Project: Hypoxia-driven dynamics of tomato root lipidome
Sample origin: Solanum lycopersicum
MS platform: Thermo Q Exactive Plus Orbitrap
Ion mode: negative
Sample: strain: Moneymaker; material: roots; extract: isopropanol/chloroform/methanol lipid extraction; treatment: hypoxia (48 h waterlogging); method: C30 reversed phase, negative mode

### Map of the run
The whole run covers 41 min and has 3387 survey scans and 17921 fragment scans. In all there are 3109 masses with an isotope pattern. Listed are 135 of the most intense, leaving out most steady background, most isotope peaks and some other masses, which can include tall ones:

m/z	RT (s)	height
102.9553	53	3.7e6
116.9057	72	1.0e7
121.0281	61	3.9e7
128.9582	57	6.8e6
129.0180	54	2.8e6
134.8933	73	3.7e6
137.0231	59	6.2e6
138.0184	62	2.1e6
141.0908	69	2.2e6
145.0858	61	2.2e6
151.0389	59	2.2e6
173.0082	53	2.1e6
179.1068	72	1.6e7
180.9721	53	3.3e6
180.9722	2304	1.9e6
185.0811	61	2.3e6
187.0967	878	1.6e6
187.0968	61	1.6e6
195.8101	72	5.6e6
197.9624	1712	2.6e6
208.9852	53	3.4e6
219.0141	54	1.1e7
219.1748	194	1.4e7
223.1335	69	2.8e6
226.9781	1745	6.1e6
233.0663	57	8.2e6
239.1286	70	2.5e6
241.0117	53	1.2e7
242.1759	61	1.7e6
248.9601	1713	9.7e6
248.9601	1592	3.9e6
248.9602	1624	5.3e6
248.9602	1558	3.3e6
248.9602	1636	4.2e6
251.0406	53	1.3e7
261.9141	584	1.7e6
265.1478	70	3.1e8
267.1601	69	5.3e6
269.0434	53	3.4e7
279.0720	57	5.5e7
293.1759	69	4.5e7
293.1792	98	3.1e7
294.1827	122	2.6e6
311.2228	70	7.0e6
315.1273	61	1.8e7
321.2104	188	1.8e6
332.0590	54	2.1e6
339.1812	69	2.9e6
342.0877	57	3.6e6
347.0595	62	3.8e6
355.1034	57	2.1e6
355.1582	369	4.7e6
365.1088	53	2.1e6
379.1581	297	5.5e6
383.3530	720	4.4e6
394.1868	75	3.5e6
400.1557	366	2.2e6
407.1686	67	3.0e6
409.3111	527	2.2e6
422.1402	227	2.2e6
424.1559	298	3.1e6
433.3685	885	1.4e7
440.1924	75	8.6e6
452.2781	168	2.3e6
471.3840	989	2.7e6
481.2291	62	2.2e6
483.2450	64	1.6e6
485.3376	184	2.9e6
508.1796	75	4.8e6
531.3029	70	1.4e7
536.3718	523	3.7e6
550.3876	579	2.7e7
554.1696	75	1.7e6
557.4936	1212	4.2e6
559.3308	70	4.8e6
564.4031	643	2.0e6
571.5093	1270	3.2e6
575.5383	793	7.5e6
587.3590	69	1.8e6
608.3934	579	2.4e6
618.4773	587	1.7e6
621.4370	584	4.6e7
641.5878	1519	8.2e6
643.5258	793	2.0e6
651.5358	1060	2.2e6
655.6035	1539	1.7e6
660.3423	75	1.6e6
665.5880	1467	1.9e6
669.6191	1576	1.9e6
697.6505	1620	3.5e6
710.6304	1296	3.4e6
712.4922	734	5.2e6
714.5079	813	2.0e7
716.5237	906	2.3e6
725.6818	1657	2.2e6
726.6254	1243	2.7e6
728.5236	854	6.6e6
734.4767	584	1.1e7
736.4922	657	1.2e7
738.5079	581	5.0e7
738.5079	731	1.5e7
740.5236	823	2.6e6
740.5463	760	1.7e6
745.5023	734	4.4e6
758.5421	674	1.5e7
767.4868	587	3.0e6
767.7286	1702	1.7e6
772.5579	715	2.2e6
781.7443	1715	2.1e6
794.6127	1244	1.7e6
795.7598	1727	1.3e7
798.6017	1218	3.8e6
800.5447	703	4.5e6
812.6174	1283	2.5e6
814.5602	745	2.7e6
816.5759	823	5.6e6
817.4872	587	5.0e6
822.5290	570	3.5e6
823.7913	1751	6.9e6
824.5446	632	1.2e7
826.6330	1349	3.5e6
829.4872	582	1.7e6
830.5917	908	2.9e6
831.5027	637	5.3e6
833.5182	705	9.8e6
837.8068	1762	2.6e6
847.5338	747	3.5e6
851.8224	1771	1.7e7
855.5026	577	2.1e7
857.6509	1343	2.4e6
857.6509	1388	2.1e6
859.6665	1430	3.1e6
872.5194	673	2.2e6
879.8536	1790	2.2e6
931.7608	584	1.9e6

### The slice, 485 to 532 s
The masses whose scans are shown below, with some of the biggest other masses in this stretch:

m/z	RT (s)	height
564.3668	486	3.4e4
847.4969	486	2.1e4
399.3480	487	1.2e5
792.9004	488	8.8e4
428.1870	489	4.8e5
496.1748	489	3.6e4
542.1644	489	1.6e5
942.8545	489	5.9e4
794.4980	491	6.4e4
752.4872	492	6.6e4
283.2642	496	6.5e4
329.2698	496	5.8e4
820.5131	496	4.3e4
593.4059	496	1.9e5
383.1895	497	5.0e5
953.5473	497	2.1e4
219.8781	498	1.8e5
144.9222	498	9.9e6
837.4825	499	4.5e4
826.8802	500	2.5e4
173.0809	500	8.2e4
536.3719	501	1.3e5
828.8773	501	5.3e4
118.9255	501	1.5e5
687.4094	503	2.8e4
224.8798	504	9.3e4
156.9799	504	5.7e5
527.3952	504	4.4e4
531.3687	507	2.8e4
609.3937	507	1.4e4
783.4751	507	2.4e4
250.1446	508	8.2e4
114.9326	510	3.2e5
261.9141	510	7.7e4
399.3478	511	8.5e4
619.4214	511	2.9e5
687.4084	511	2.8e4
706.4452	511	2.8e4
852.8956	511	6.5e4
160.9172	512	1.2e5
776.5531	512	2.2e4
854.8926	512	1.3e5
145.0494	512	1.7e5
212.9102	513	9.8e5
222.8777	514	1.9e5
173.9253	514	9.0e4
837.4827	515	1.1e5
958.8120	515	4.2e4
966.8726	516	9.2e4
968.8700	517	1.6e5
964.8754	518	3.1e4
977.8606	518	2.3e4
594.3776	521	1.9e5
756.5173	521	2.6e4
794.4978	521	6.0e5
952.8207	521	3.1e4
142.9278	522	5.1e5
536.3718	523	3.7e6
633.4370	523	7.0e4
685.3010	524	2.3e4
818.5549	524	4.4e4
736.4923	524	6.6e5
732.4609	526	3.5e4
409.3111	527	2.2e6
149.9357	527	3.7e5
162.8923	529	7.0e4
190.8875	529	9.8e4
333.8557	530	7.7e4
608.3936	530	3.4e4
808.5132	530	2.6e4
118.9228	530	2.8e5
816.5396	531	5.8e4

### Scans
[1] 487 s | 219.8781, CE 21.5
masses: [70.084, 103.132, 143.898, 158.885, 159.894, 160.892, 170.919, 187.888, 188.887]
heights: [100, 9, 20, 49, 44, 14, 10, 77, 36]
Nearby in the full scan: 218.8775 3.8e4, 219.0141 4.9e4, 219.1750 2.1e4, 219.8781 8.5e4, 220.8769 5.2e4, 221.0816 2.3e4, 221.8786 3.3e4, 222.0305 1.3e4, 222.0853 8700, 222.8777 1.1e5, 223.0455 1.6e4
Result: Reads as inorganic or metal-containing ion.

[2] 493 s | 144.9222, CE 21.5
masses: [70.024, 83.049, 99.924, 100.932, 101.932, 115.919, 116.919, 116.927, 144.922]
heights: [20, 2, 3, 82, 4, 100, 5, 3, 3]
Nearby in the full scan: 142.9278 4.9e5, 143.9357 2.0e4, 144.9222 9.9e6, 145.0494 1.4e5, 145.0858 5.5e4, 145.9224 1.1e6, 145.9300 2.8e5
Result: Reads as inorganic or metal-containing ion.

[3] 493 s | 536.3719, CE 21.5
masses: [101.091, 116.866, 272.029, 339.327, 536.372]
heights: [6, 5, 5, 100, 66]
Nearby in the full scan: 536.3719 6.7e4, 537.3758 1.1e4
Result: A weak lead: LPE 22:0, C27H56NO7P, [M-H]-.
Peaks: 339.327 C22H43O2-; 536.372 precursor

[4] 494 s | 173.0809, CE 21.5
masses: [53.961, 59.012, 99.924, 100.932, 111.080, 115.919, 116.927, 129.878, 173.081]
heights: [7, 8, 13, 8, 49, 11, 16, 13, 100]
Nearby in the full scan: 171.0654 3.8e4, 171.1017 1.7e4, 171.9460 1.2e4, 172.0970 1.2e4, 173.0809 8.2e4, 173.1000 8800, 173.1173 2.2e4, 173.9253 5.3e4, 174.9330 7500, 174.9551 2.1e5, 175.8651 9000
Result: Reads as inorganic or metal-containing ion. A better scan would help confirm this.

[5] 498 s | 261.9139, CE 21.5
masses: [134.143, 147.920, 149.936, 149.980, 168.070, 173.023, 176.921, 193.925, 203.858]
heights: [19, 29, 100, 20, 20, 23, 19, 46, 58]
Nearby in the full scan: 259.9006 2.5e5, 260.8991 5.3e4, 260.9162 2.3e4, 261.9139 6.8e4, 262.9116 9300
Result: Reads as inorganic or metal-containing ion.

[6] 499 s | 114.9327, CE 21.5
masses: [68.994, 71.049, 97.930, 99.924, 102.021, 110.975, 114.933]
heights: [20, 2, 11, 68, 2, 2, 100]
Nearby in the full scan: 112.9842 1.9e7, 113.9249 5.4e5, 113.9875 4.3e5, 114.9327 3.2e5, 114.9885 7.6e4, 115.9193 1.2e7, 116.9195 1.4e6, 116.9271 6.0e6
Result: Reads as inorganic or metal-containing ion. A better scan would help confirm this.

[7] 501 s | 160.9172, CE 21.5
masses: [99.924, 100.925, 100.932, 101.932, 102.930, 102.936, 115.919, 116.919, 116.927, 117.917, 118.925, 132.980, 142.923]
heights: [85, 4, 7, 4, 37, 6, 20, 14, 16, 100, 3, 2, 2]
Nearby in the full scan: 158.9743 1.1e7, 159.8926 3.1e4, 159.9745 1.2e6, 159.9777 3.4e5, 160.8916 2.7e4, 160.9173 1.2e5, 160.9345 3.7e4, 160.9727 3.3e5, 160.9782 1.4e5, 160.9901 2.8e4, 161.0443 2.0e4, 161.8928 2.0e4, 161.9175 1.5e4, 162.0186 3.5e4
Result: Reads as inorganic or metal-containing ion. The spectrum may be mixed.

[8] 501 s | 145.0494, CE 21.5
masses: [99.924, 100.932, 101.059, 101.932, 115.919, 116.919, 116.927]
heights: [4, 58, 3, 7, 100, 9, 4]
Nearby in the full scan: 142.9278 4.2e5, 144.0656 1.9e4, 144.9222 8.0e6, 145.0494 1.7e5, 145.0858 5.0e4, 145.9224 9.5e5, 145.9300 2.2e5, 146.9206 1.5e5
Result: Reads as inorganic or metal-containing ion. The spectrum may be mixed.

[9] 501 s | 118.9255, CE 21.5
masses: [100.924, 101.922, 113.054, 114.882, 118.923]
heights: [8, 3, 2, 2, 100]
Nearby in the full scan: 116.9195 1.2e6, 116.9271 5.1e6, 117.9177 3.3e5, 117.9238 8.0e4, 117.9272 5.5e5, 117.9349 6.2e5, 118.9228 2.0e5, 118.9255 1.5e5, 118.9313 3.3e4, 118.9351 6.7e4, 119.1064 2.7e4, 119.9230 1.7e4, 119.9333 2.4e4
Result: Reads as inorganic or metal-containing ion. The spectrum may be mixed.

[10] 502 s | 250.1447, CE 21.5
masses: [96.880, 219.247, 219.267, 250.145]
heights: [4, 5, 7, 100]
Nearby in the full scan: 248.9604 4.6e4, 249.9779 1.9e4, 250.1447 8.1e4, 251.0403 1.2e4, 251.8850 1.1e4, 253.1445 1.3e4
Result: Reads as inorganic or metal-containing ion. A better scan would help confirm this.

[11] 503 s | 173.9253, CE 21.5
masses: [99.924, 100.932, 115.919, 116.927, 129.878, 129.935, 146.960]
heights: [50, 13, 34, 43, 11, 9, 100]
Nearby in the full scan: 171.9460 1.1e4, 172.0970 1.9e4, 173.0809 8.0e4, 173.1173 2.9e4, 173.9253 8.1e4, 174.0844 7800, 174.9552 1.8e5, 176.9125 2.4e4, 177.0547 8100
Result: Reads as inorganic or metal-containing ion.

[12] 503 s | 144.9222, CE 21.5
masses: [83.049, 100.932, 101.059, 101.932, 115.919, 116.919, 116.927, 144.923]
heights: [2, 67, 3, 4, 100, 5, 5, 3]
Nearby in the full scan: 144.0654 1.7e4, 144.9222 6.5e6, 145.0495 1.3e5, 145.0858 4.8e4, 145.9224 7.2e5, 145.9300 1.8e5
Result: Reads as inorganic or metal-containing ion.

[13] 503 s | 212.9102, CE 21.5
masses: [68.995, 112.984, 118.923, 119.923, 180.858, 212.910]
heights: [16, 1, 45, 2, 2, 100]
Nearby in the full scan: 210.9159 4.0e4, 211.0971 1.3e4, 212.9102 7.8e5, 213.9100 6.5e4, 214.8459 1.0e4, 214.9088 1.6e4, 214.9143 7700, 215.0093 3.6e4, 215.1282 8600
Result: Reads as inorganic or metal-containing ion.

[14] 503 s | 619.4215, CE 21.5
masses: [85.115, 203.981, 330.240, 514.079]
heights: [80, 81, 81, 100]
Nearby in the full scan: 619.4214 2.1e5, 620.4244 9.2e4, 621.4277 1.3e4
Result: The ion is C36H59O8-. Much of the strong signal is not assigned to this ion.

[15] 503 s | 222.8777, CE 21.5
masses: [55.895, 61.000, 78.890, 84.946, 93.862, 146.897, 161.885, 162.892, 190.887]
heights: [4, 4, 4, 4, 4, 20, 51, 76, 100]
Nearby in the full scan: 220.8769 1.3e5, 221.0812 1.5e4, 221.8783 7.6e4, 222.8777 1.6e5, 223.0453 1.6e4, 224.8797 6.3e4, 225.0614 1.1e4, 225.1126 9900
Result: Reads as inorganic or metal-containing ion.

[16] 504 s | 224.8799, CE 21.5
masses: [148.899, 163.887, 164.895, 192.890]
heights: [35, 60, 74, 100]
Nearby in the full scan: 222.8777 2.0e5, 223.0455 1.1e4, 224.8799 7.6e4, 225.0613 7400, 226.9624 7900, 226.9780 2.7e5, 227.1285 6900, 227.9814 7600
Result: Reads as inorganic or metal-containing ion.

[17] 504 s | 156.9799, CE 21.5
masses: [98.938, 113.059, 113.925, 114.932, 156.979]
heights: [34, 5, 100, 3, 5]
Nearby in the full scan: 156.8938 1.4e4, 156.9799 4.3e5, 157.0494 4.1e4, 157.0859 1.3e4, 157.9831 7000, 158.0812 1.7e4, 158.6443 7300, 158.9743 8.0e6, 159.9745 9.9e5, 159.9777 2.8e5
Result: Reads as inorganic or metal-containing ion.

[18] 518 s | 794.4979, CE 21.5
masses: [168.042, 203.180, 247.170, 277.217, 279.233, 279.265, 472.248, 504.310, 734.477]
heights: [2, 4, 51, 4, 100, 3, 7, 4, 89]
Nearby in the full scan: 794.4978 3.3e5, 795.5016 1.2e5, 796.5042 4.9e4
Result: Fragments are those of a phosphatidylcholine. Mass fits PC 16:4_18:2, C42H72NO8P, as [M+HCOO]-.
Peaks: 247.170 C16H23O2-; 279.233 C18H31O2-; 472.248 C23H39NO7P-; 504.310 C25H47NO7P-; 734.477 C41H69NO8P- (C2H4O2 lost)

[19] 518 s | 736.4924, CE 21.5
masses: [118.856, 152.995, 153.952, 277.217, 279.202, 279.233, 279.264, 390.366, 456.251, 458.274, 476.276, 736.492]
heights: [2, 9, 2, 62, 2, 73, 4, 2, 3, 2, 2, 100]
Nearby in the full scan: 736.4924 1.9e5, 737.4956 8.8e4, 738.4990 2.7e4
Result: Likely formula C41H72NO8P ([M-H]-, ion C41H71NO8P-). Class: Glycerophospholipids.
Peaks: 152.995 C3H6O5P-; 277.217 C18H29O2-; 279.233 C18H31O2-; 456.251 C23H39NO6P-; 736.492 precursor

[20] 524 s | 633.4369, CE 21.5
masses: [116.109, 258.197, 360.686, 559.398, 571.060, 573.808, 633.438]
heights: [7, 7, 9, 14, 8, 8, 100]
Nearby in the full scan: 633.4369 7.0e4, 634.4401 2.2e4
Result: Tentative composition C37H61O8-. A better scan would help confirm this.

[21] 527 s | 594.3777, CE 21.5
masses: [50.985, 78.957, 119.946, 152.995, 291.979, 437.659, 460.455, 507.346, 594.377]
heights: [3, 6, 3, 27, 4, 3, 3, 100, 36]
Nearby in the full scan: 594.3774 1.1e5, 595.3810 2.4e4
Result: Probably PS O-23:0, C29H58NO9P, as [M-H]-.
Peaks: 507.346 C26H52O7P- (C3H5NO2 lost); 594.377 precursor

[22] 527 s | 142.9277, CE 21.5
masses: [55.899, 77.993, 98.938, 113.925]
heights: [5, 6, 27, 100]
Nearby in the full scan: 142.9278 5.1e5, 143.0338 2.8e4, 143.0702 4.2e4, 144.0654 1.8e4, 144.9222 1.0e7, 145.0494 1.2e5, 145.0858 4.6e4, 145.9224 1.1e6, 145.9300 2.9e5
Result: Reads as inorganic or metal-containing ion.

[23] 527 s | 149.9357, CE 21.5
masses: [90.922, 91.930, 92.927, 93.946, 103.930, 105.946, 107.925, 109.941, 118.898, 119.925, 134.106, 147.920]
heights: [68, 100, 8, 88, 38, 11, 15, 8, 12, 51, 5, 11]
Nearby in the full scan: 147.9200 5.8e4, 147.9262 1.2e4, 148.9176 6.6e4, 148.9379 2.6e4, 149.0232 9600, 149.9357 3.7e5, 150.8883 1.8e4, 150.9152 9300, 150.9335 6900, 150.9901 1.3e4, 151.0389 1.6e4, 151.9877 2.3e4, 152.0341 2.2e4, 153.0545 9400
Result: Reads as inorganic or metal-containing ion.

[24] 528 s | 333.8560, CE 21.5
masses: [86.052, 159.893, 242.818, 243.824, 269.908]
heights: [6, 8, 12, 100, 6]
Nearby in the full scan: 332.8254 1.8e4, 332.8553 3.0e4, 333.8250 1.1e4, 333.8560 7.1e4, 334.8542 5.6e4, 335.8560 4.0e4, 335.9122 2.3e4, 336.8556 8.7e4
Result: Reads as inorganic or metal-containing ion. A better scan would help confirm this.

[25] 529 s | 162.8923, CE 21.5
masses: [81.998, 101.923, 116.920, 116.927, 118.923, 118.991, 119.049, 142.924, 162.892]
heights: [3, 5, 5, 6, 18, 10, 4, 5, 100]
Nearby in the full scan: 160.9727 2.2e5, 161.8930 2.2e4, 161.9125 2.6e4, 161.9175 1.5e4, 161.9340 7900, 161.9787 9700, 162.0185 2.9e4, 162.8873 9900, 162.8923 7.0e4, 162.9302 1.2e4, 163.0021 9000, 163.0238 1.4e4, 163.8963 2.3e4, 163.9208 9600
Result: Reads as inorganic or metal-containing ion. A better scan would help confirm this.

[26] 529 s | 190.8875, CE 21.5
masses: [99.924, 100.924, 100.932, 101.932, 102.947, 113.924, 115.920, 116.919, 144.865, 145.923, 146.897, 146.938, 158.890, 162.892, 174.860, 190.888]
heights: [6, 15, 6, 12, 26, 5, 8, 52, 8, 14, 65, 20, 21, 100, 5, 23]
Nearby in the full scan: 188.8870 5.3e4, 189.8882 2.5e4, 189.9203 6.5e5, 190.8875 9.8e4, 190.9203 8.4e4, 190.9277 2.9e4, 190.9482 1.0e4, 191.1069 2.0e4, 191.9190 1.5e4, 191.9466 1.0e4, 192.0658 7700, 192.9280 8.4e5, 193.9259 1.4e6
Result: Reads as inorganic or metal-containing ion. The spectrum may be mixed.

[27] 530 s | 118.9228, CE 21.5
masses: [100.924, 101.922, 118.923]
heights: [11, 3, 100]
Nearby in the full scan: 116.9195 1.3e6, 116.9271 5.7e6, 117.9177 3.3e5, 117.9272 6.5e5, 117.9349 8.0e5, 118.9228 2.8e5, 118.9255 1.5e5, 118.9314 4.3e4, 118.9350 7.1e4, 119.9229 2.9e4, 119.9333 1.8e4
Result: Reads as inorganic or metal-containing ion. A better scan would help confirm this. The spectrum may be mixed.

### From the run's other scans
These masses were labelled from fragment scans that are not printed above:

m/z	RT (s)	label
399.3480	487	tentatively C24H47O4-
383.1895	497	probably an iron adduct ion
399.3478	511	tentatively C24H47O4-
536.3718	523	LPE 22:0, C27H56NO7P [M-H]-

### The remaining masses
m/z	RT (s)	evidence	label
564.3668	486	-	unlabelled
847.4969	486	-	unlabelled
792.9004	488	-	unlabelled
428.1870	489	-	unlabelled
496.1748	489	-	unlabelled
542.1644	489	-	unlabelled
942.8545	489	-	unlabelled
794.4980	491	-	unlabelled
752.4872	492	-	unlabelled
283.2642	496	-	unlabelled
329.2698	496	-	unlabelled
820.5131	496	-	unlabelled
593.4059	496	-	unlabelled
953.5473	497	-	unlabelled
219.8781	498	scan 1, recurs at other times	probably an inorganic or metal-containing ion (perhaps background, or a peak's tail)
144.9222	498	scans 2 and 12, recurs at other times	probably an inorganic or metal-containing ion (perhaps background, or a peak's tail)
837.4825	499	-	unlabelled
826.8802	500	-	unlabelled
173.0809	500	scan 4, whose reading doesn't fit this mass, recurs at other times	unlabelled (perhaps background, or a peak's tail)
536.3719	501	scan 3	tentatively LPE 22:0, C27H56NO7P [M-H]-
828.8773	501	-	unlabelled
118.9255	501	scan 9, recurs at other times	probably an inorganic or metal-containing ion (perhaps background, or a peak's tail)
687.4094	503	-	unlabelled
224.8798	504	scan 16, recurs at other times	probably an inorganic or metal-containing ion (perhaps background, or a peak's tail)
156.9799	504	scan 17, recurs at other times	probably an inorganic or metal-containing ion (perhaps background, or a peak's tail)
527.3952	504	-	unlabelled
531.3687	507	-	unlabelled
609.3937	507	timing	probably [M+Cl]- of the molecule that gives 619.4214 (C35H58O6)
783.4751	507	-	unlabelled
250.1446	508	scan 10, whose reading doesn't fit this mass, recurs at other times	unlabelled (perhaps background, or a peak's tail)
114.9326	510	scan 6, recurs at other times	probably an inorganic or metal-containing ion (perhaps background, or a peak's tail)
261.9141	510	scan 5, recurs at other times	probably an inorganic or metal-containing ion (perhaps background, or a peak's tail)
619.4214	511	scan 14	probably C36H59O8- (the spectrum may be mixed), which with 609.3937 and 687.4084 fits [M+HCOO]- of C35H58O6
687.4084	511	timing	probably [M+HCOO+HCOONa]- of the molecule that gives 619.4214 (C35H58O6)
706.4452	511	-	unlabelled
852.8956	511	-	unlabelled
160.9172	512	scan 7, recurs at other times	probably an inorganic or metal-containing ion (perhaps background, or a peak's tail)
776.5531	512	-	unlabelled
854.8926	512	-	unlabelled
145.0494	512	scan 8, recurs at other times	probably an inorganic or metal-containing ion (perhaps background, or a peak's tail)
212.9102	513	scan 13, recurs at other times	probably an inorganic or metal-containing ion (perhaps background, or a peak's tail)
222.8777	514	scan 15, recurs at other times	probably an inorganic or metal-containing ion (perhaps background, or a peak's tail)
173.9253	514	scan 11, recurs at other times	probably an inorganic or metal-containing ion (perhaps background, or a peak's tail)
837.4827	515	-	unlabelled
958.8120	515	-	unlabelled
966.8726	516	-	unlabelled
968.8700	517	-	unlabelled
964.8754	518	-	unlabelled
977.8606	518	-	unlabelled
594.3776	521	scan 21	likely PS O-23:0, C29H58NO9P [M-H]-
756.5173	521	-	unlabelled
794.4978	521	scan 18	PC 16:4_18:2, C42H72NO8P [M+HCOO]-
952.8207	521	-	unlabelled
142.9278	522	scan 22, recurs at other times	probably an inorganic or metal-containing ion (perhaps background, or a peak's tail)
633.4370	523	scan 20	tentatively C37H61O8-
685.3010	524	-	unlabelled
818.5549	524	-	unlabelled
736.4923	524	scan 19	probably C41H72NO8P [M-H]-
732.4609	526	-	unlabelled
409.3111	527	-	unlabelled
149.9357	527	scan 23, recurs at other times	probably an inorganic or metal-containing ion (perhaps background, or a peak's tail)
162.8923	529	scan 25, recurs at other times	probably an inorganic or metal-containing ion (perhaps background, or a peak's tail)
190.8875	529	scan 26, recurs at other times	probably an inorganic or metal-containing ion (perhaps background, or a peak's tail)
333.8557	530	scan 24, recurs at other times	probably an inorganic or metal-containing ion (perhaps background, or a peak's tail)
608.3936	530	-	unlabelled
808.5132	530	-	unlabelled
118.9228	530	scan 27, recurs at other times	probably an inorganic or metal-containing ion (perhaps background, or a peak's tail)
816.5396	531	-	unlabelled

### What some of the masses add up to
- At 511 s, 3 masses probably come from one molecule, C35H58O6: 619.4214 [M+HCOO]-, 609.3937 [M+Cl]- and 687.4084 [M+HCOO+HCOONa]-.